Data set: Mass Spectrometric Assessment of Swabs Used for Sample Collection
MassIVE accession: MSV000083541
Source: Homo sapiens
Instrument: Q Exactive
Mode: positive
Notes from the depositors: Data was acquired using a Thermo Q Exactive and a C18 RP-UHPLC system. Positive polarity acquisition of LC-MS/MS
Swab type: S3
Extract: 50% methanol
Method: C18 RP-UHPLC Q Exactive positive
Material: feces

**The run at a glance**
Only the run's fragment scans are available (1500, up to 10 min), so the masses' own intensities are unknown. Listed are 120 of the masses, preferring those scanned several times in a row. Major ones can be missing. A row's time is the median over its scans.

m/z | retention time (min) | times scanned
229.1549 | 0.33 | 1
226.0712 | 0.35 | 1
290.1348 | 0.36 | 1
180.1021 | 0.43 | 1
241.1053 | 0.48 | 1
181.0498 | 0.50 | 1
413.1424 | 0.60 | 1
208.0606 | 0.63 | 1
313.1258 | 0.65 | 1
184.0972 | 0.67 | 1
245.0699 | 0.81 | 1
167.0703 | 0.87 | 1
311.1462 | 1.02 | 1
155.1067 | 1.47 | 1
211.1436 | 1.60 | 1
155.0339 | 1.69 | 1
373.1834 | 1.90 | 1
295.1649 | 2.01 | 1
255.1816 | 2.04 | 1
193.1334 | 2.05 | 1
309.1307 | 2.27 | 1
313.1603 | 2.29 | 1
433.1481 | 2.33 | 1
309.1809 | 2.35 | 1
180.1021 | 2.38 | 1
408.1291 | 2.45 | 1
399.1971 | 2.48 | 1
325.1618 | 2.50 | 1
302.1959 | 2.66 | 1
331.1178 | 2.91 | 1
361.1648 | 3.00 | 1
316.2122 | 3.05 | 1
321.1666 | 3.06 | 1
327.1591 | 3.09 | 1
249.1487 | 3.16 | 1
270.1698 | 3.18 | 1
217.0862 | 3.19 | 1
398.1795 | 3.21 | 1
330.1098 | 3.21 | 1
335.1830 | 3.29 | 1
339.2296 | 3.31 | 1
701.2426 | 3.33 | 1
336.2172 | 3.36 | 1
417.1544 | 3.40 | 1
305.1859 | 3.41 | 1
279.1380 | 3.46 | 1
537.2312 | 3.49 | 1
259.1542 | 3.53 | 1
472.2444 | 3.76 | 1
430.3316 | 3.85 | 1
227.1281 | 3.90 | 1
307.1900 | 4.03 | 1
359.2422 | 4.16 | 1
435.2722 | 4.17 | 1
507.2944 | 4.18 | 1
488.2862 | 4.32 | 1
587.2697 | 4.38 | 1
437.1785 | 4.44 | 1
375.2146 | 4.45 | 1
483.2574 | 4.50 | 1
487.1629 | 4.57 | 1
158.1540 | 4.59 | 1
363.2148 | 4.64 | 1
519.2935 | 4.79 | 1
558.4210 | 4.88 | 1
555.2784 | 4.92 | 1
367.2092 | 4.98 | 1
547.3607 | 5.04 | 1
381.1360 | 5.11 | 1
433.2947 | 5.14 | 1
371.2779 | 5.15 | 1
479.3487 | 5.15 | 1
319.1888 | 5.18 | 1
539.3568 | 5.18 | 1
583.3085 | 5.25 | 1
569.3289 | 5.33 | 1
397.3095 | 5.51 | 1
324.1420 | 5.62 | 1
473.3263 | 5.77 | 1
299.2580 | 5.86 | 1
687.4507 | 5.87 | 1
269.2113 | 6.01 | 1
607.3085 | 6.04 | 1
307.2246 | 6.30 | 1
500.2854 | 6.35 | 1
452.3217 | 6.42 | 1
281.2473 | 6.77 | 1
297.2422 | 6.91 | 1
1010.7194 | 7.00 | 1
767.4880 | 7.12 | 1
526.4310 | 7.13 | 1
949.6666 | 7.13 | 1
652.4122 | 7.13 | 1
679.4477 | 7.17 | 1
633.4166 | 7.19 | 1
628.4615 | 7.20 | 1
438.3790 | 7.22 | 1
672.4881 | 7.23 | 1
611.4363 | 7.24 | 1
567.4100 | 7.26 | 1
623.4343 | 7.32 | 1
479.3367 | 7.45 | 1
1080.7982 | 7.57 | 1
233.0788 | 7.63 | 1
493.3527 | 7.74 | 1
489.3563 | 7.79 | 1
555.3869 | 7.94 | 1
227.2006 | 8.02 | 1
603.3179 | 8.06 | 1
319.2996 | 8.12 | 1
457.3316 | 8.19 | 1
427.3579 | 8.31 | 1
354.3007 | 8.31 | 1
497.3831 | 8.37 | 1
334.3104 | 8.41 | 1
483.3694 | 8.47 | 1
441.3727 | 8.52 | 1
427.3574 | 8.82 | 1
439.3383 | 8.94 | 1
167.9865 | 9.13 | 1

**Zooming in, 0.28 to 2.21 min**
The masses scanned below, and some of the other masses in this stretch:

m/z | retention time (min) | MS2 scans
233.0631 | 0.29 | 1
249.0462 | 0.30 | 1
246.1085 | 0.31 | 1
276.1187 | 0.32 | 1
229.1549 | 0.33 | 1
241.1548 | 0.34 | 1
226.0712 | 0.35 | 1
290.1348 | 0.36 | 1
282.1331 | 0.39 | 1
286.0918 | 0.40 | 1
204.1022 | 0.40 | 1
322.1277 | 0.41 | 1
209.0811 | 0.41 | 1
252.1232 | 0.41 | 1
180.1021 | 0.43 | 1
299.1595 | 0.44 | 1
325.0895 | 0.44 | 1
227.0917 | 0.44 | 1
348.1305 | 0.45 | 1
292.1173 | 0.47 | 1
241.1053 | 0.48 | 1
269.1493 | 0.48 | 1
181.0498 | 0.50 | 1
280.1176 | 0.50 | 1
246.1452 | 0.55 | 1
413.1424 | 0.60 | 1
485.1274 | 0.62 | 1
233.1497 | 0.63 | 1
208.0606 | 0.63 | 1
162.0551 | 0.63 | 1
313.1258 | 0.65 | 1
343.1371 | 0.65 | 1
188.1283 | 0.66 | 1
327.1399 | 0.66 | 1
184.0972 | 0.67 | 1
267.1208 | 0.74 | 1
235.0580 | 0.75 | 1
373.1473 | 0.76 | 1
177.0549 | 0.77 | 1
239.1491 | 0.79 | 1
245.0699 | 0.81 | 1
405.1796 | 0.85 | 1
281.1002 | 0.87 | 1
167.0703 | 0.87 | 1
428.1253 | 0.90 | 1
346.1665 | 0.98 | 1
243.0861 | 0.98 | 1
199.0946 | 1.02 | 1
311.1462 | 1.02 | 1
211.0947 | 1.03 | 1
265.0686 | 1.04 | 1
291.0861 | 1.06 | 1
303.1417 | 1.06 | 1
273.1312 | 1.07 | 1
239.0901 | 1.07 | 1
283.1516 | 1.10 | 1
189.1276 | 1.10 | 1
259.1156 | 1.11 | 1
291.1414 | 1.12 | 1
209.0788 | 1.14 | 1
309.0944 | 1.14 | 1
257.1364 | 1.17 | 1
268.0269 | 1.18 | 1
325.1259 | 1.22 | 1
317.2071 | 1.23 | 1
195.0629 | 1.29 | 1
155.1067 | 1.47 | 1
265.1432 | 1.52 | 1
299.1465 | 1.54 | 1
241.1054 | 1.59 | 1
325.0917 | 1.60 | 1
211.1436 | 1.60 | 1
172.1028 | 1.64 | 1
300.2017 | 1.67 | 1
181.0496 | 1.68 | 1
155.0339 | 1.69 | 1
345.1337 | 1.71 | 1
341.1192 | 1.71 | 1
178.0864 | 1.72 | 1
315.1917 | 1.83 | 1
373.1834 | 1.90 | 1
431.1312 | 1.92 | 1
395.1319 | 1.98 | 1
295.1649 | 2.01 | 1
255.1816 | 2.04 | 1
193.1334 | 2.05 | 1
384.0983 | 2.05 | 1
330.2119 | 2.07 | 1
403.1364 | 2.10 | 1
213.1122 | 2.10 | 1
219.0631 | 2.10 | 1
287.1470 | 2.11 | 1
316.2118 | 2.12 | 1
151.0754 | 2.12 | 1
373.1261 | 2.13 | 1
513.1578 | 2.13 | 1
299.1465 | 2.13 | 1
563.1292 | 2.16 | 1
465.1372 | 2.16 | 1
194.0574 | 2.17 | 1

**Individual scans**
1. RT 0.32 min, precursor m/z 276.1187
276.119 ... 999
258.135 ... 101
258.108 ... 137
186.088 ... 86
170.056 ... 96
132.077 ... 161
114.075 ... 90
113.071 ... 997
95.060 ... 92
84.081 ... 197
Tentative composition C10H18N3O6+. Confidence 0.63.
Annotated peaks: 276.119 C10H18N3O6+ precursor; 258.108 C10H16N3O5+ (H2O lost); 186.088 C7H12N3O3+ (C3H6O3 lost); 170.056 C6H8N3O3+; 132.077 C4H10N3O2+; 113.071 C5H9N2O+; 95.060 C5H7N2+; 84.081 C5H10N+

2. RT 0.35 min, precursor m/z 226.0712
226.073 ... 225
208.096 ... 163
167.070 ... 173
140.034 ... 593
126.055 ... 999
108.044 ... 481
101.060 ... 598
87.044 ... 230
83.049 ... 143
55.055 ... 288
The ion is C10H12NO5+. Confidence 0.99.
Annotated peaks: 226.073 C10H12NO5+ precursor; 167.070 C9H11O3+ (CHNO2 lost); 140.034 C6H6NO3+ (C4H6O2 lost); 126.055 C6H8NO2+; 108.044 C6H6NO+; 101.060 C5H9O2+; 87.044 C4H7O2+; 83.049 C5H7O+; 55.055 C4H7+

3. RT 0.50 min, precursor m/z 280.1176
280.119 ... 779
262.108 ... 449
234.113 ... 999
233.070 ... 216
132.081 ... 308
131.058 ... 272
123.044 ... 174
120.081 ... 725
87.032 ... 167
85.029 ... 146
The ion is C14H18NO5+. Confidence 0.99. Class: Carboxylic acids and derivatives.
Annotated peaks: 280.119 C14H18NO5+ precursor; 262.108 C14H16NO4+ (H2O lost); 234.113 C13H16NO3+ (CH2O2 lost); 132.081 C9H10N+; 123.044 C7H7O2+; 120.081 C8H10N+; 85.029 C4H5O2+

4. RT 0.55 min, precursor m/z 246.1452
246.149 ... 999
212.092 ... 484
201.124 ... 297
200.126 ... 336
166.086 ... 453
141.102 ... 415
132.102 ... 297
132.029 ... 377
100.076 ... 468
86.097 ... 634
Mass differences fit CH3NO to 201.124. Ranked ion formulas (unconfirmed): C10H20N3O4+, score 0.81. Top candidate: [M+H]+ of C10H19N3O4. Under C10H20N3O4+: fragment formulas: 201.124 C9H17N2O3+, 166.086 C9H12NO2+, 141.102 C7H13N2O+, 132.102 C6H14NO2+, 132.029 C4H6NO4+, 100.076 C5H10NO+, 86.097 C5H12N+. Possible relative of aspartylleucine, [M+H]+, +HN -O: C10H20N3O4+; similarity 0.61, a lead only.

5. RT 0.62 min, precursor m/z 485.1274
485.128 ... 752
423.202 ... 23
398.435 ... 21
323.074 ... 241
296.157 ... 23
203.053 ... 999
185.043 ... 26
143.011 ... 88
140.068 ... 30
C19H26NaO13+; most likely C19H26O13 as [M+Na]+. No structure assigned. Confidence 0.96.
Annotated peaks: 485.128 C19H26NaO13+ precursor; 323.074 C13H16NaO8+; 203.053 C6H12NaO6+; 143.011 C7H4NaO2+
Ranked candidates for C19H26O13 [M+Na]+: O=C(OCC1OC(OC2(CO)OC(CO)C(O)C2O)C(O)C(O)C1O)c1ccccc1O 0.10; O=C(OCC1OC(OC2(CO)OC(CO)C(O)C2O)C(O)C(O)C1O)c1ccc(O)cc1 0.06; none of these 0.84

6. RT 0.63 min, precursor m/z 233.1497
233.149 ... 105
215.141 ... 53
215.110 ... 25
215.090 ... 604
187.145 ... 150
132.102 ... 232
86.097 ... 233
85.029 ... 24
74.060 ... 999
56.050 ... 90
C10H21N2O4+; most likely C10H20N2O4 as [M+H]+. No structure assigned. Confidence 0.99. Class: Carboxylic acids and derivatives.
Annotated peaks: 233.149 C10H21N2O4+ precursor; 187.145 C9H19N2O2+ (CH2O2 lost); 132.102 C6H14NO2+; 86.097 C5H12N+; 74.060 C3H8NO+; 56.050 C3H6N+
Ranked candidates for C10H20N2O4 [M+H]+: Threonylleucine, CC(C)CC(NC(=O)C(N)C(C)O)C(=O)O 0.20; Thr-Ile, CCC(C)C(NC(=O)C(N)C(C)O)C(=O)O 0.04; none of these 0.76

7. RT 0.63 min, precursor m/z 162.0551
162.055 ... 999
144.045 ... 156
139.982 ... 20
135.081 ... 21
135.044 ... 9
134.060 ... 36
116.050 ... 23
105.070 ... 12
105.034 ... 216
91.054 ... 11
The ion is C9H8NO2+. Confidence 0.99.
Annotated peaks: 162.055 C9H8NO2+ precursor; 144.045 C9H6NO+ (H2O lost); 135.044 C8H7O2+ (HCN lost); 134.060 C8H8NO+ (CO lost); 116.050 C8H6N+ (CH2O2 lost); 105.034 C7H5O+ (C2H3NO lost); 91.054 C7H7+ (C2HNO2 lost)

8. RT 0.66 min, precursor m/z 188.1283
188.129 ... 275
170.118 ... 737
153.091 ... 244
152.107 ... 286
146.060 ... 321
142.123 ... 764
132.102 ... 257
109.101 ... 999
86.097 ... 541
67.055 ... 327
C9H18NO3+; most likely C9H17NO3 as [M+H]+. No structure assigned. Confidence 0.81.
Annotated peaks: 188.129 C9H18NO3+ precursor; 170.118 C9H16NO2+ (H2O lost); 153.091 C9H13O2+ (H2O + NH3 lost); 152.107 C9H14NO+ (2 H2O lost); 142.123 C8H16NO+ (CH2O2 lost); 132.102 C6H14NO2+ (C3H4O lost); 109.101 C8H13+ (CH5NO3 lost); 86.097 C5H12N+; 67.055 C5H7+

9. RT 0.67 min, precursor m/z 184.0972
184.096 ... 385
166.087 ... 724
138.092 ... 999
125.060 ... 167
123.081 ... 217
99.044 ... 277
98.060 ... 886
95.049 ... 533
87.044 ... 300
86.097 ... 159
The ion is C9H14NO3+. Confidence 0.99.
Annotated peaks: 184.096 C9H14NO3+ precursor; 166.087 C9H12NO2+ (H2O lost); 138.092 C8H12NO+ (CH2O2 lost); 125.060 C7H9O2+ (C2H5NO lost); 123.081 C8H11O+ (CH3NO2 lost); 99.044 C5H7O2+ (C4H7NO lost); 98.060 C5H8NO+ (C4H6O2 lost); 95.049 C6H7O+ (C3H7NO2 lost); 87.044 C4H7O2+ (C5H7NO lost); 86.097 C5H12N+ (C4H2O3 lost)

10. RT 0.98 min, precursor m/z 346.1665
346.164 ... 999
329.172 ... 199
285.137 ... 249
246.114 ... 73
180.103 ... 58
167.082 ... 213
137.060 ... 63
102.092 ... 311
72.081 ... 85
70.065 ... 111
Low-mass fragments fit 102.092 C5H12NO+, 72.081 C4H10N+, 70.065 C4H8N+. Commonly read as 70.065 (proline immonium), though other structures fit.

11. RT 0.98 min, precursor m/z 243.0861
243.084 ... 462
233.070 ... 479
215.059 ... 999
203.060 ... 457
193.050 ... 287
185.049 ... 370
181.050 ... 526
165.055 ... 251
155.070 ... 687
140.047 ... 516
C11H15O6+; most likely C11H14O6 as [M+H]+. No structure assigned. Confidence 0.99. Class: Organooxygen compounds.
Annotated peaks: 243.084 C11H15O6+ precursor; 193.050 C10H9O4+; 181.050 C9H9O4+ (C2H6O2 lost); 165.055 C9H9O3+ (C2H6O3 lost); 155.070 C8H11O3+ (C3H4O3 lost); 140.047 C7H8O3+•
Ranked candidates for C11H14O6 [M+H]+: 2,3-dihydroxy-1-(4-hydroxy-3,5-dimethoxyphenyl)propan-1-one, COc1cc(C(=O)C(O)CO)cc(OC)c1O 0.43; COc1cc(C(=O)C(O)CO)cc(CO)c1O 0.04; none of these 0.53

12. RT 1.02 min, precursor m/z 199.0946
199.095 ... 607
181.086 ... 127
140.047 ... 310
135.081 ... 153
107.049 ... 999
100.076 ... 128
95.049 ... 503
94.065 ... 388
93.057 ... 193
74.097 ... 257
Low-mass fragments fit 94.065 C6H8N+.

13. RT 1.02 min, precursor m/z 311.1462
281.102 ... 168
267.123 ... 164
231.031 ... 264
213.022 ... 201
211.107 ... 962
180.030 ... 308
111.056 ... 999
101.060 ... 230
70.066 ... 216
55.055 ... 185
Low-mass fragments fit 111.056 C5H7N2O+, 101.060 C5H9O2+, 70.066 C4H8N+, 55.055 C4H7+. Commonly read as 70.066 (proline immonium), though other structures fit. Ranked ion formulas (unconfirmed): C12H19N6O4+, score 0.25.

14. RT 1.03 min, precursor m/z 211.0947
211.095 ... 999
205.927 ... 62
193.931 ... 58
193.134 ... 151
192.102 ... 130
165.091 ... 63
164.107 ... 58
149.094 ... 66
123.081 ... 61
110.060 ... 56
Not annotated.

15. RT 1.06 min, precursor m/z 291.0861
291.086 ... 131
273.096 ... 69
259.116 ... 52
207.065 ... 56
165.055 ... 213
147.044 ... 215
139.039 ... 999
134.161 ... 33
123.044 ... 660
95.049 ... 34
[M+H]+ of C15H14O6, probably epicatechin, Oc1cc(O)c2c(c1)OC(c1ccc(O)c(O)c1)C(O)C2. Confidence 0.74. Class: Flavonoids.
Annotated peaks: 291.086 C15H15O6+ precursor; 207.065 C11H11O4+ (C4H4O2 lost); 165.055 C9H9O3+; 147.044 C9H7O2+; 139.039 C7H7O3+; 123.044 C7H7O2+
Ranked candidates for C15H14O6 [M+H]+: epicatechin, Oc1cc(O)c2c(c1)OC(c1ccc(O)c(O)c1)C(O)C2 0.74; none of these 0.26

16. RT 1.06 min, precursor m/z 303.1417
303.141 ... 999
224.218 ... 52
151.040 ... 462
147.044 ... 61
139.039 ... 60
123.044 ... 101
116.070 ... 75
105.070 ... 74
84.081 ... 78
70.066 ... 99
Low-mass fragments fit 116.070 C5H10NO2+, 105.070 C8H9+, 84.081 C5H10N+, 70.066 C4H8N+. Commonly read as 84.081 (lysine or pipecolate immonium), 70.066 (proline immonium), though other structures fit.

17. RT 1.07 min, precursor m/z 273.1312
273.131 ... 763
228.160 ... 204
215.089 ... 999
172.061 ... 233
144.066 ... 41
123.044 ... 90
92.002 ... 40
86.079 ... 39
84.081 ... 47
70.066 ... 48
No confident match or formula.

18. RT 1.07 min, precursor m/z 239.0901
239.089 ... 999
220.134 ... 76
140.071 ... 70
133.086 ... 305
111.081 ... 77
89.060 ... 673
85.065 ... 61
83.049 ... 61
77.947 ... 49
Low-mass fragments fit 133.086 C6H13O3+, 111.081 C7H11O+, 89.060 C4H9O2+, 85.065 C5H9O+, 83.049 C5H7O+. Commonly read as 133.086 (polyethylene glycol unit), 89.060 (polyethylene glycol unit), though other structures fit. Ranked ion formulas (unconfirmed): C7H16ClN4O3+, score 0.11.

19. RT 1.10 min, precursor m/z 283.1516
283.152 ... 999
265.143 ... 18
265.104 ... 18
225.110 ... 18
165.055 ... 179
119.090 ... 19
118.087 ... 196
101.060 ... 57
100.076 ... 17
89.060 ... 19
Low-mass fragments fit 118.087 C5H12NO2+, 101.060 C5H9O2+, 100.076 C5H10NO+, 89.060 C4H9O2+.

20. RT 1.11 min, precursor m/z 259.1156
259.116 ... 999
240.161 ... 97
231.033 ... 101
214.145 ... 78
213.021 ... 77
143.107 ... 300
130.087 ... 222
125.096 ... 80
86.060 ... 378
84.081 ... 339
Low-mass fragments fit 143.107 C8H15O2+, 130.087 C6H12NO2+, 86.060 C4H8NO+, 84.081 C5H10N+. Commonly read as 84.081 (lysine or pipecolate immonium), though other structures fit.

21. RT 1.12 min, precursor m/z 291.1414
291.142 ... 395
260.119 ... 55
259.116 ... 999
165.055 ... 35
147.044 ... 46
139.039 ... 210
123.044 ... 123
Mass differences fit CH4O to 259.116. Ranked ion formulas (unconfirmed): C11H24NaO7+, score 0.55; C17H23O2S+, score 0.09. Top candidate: [M+Na]+ of C11H24O7. Under C11H24NaO7+: fragment formulas: 259.116 C10H20NaO6+, 139.039 C7H7O3+, 123.044 C7H7O2+.

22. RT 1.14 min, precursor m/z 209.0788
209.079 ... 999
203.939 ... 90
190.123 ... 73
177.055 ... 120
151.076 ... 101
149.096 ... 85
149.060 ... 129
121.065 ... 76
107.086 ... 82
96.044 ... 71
Low-mass fragments fit 121.065 C8H9O+, 107.086 C8H11+.

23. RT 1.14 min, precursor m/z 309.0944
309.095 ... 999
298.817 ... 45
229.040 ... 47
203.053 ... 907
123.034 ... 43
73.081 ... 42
Tentative composition C13H18NaO7+. Confidence 0.85.
Annotated peaks: 309.095 C13H18NaO7+ precursor; 203.053 C6H12NaO6+

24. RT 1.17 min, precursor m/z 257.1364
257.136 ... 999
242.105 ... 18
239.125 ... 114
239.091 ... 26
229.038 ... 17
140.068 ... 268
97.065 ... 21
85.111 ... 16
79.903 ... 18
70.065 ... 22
Mass differences fit H2O to 239.125. Low-mass fragments fit 70.065 C4H8N+.

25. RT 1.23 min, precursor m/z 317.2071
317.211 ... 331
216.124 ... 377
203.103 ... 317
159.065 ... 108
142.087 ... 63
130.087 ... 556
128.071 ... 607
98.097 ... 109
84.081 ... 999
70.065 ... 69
C15H29N2O5+; most likely C15H28N2O5 as [M+H]+. No structure assigned. Confidence 0.87. Class: Carboxylic acids and derivatives.
Annotated peaks: 317.211 C15H29N2O5+ precursor; 216.124 C10H18NO4+; 203.103 C8H15N2O4+; 159.065 C7H11O4+; 142.087 C7H12NO2+; 130.087 C6H12NO2+; 128.071 C6H10NO2+; 98.097 C6H12N+; 84.081 C5H10N+; 70.065 C4H8N+

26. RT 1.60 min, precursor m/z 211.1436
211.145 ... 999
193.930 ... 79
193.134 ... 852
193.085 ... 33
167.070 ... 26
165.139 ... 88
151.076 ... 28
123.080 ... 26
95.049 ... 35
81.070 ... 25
C11H19N2O2+; most likely C11H18N2O2 as [M+H]+. No structure assigned. Confidence 0.90.
Annotated peaks: 211.145 C11H19N2O2+ precursor; 193.134 C11H17N2O+ (H2O lost); 165.139 C10H17N2+ (CH2O2 lost); 95.049 C6H7O+
Ranked candidates for C11H18N2O2 [M+H]+: 8-(1H-imidazol-5-yl)octanoic acid, O=C(O)CCCCCCCc1cnc[nH]1 0.49; none of these 0.51

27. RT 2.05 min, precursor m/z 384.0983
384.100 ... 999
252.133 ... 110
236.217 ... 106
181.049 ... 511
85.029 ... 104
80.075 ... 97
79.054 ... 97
Tentative composition C15H20NaO10+. The selected precursor is its M+1 isotope peak. Confidence 0.66.

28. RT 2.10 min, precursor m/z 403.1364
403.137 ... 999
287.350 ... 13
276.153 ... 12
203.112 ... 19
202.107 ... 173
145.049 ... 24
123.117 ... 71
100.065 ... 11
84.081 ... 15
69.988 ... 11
Low-mass fragments fit 123.117 C9H15+, 84.081 C5H10N+.

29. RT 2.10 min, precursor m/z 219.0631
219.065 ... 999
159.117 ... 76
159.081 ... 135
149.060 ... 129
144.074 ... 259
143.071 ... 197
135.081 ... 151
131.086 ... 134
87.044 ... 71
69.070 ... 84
Low-mass fragments fit 143.071 C7H11O3+, 135.081 C9H11O+, 87.044 C4H7O2+, 69.070 C5H9+.

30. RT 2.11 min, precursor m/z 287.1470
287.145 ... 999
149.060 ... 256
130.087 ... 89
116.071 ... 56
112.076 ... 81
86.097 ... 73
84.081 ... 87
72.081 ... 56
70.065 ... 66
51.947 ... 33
Tentative composition C17H20NO3+. The selected precursor is its M+1 isotope peak. Confidence 0.61.

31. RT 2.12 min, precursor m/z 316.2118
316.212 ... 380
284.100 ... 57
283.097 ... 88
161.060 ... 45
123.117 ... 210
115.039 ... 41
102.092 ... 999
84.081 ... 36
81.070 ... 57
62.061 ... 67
C16H30NO5+; most likely C16H29NO5 as [M+H]+. No structure assigned. Confidence 0.89. Class: Fatty Acyls.
Annotated peaks: 316.212 C16H30NO5+ precursor; 161.060 C10H9O2+; 123.117 C9H15+; 115.039 C5H7O3+; 102.092 C5H12NO+; 81.070 C6H9+; 62.061 C2H8NO+
Ranked candidates for C16H29NO5 [M+H]+: COC(=O)CCC(=O)OCCN1C(C)(C)CC(O)CC1(C)C 0.11; CC1(C)CC(OC(=O)CCCC(=O)O)CC(C)(C)N1CCO (in silico) 0.03; COC(=O)CCC(=O)OC1CC(C)(C)N(CCO)C(C)(C)C1 (in silico) 0.03; none of these 0.83

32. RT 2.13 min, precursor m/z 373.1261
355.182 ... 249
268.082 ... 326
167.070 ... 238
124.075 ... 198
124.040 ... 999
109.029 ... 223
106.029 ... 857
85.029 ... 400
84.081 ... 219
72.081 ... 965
Low-mass fragments fit 124.040 C6H6NO2+, 109.029 C6H5O2+, 85.029 C4H5O2+, 84.081 C5H10N+, 72.081 C4H10N+. Commonly read as 84.081 (lysine or pipecolate immonium), though other structures fit.

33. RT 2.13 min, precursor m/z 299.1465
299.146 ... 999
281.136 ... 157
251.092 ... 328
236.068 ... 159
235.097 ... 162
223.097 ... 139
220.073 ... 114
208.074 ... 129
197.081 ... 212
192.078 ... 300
Mass differences fit H2O to 281.136.

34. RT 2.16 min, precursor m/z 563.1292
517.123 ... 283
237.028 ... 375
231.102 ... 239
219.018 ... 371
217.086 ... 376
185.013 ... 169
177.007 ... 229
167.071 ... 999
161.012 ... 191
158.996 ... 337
Not annotated.

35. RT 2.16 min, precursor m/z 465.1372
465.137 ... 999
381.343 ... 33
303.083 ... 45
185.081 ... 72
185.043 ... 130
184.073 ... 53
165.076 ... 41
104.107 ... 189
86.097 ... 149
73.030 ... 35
Low-mass fragments fit 165.076 C6H13O5+, 104.107 C5H14NO+, 86.097 C5H12N+. Commonly read as 104.107 (choline), though other structures fit.

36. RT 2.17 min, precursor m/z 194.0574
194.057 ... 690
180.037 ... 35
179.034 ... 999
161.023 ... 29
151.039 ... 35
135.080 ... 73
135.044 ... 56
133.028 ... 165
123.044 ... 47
Reads as calcium adduct ion (CaC4H14N2O4+). Confidence 0.63.

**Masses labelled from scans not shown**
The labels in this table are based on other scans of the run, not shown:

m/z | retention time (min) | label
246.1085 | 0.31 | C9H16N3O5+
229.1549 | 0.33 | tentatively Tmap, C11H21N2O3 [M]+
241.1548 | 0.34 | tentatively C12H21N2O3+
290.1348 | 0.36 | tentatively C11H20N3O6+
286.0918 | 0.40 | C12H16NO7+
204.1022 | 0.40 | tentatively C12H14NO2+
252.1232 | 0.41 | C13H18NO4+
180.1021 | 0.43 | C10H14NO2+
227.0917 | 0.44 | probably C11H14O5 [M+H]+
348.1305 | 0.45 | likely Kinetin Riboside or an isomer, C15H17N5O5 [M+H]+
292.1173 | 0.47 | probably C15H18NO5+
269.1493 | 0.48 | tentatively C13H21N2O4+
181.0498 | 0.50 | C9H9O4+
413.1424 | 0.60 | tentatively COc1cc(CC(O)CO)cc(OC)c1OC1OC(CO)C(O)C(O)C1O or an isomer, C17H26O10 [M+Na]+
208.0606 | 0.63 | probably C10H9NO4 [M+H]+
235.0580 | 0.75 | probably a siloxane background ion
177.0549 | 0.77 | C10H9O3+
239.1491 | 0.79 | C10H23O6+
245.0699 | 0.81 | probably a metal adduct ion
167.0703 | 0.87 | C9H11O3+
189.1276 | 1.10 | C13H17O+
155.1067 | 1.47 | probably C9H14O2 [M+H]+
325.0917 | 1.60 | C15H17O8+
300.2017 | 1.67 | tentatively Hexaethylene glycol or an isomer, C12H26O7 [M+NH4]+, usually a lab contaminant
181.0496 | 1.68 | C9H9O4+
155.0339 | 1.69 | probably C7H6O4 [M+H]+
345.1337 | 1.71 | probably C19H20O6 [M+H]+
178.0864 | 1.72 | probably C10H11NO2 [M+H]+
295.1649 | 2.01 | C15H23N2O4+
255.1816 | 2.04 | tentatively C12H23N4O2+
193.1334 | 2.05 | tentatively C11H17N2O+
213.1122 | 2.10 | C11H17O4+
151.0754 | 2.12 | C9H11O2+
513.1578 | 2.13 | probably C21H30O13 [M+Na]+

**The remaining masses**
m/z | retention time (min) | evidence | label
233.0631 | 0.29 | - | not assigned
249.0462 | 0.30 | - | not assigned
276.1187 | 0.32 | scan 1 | tentatively C10H18N3O6+
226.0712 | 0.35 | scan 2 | C10H12NO5+
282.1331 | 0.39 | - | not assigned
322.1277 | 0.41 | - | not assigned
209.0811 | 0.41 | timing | probably [M+H-H2O]+ of the molecule that gives 227.0917 (C11H14O5)
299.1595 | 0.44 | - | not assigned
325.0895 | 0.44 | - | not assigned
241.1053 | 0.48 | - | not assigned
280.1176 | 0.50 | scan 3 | C14H18NO5+
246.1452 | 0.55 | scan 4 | not assigned
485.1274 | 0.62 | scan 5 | probably C19H26O13 [M+Na]+
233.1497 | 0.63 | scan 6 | probably C10H20N2O4 [M+H]+
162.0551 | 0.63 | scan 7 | C9H8NO2+
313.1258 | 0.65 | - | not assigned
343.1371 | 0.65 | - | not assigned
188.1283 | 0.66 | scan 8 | probably C9H17NO3 [M+H]+
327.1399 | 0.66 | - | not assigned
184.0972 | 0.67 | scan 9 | C9H14NO3+
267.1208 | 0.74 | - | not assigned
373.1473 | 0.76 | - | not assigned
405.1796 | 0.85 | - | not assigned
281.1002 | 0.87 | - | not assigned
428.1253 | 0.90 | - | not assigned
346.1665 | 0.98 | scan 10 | not assigned
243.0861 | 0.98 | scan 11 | probably C11H14O6 [M+H]+
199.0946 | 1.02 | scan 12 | not assigned
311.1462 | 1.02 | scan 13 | not assigned
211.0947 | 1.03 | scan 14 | not assigned
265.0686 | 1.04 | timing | probably [M+Na]+ of the molecule that gives 243.0861 (C11H14O6)
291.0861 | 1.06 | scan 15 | likely epicatechin, C15H14O6 [M+H]+
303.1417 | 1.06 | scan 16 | not assigned
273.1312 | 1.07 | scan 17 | not assigned
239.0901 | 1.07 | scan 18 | not assigned
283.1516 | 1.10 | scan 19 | not assigned
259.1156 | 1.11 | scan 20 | not assigned
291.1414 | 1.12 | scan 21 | not assigned
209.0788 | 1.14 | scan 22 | not assigned
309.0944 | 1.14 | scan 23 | tentatively C13H18NaO7+
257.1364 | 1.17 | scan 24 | not assigned
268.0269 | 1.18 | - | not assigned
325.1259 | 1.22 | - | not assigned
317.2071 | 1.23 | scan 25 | probably C15H28N2O5 [M+H]+
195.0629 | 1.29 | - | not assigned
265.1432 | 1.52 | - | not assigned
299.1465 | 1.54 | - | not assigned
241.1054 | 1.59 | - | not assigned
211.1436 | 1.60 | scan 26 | probably C11H18N2O2 [M+H]+
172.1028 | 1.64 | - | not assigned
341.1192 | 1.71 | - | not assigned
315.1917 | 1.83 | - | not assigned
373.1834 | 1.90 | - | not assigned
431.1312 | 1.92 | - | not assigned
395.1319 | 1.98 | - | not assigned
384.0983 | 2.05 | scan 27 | perhaps an isotope peak of C15H20NaO10+
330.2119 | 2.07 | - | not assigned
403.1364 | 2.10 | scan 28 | not assigned
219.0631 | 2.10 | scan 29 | not assigned
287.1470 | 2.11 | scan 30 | perhaps an isotope peak of C17H20NO3+
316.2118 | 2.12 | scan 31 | probably C16H29NO5 [M+H]+
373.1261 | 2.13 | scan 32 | not assigned
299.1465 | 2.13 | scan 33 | not assigned
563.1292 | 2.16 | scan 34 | not assigned
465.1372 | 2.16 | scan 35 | not assigned
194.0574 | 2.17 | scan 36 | probably a calcium adduct ion

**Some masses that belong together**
- At 0.44 min, 2 masses probably come from one molecule, C11H14O5: 227.0917 [M+H]+ and 209.0811 [M+H-H2O]+.
- At 0.98 min, 2 masses probably come from one molecule, C11H14O6: 243.0861 [M+H]+ and 265.0686 [M+Na]+.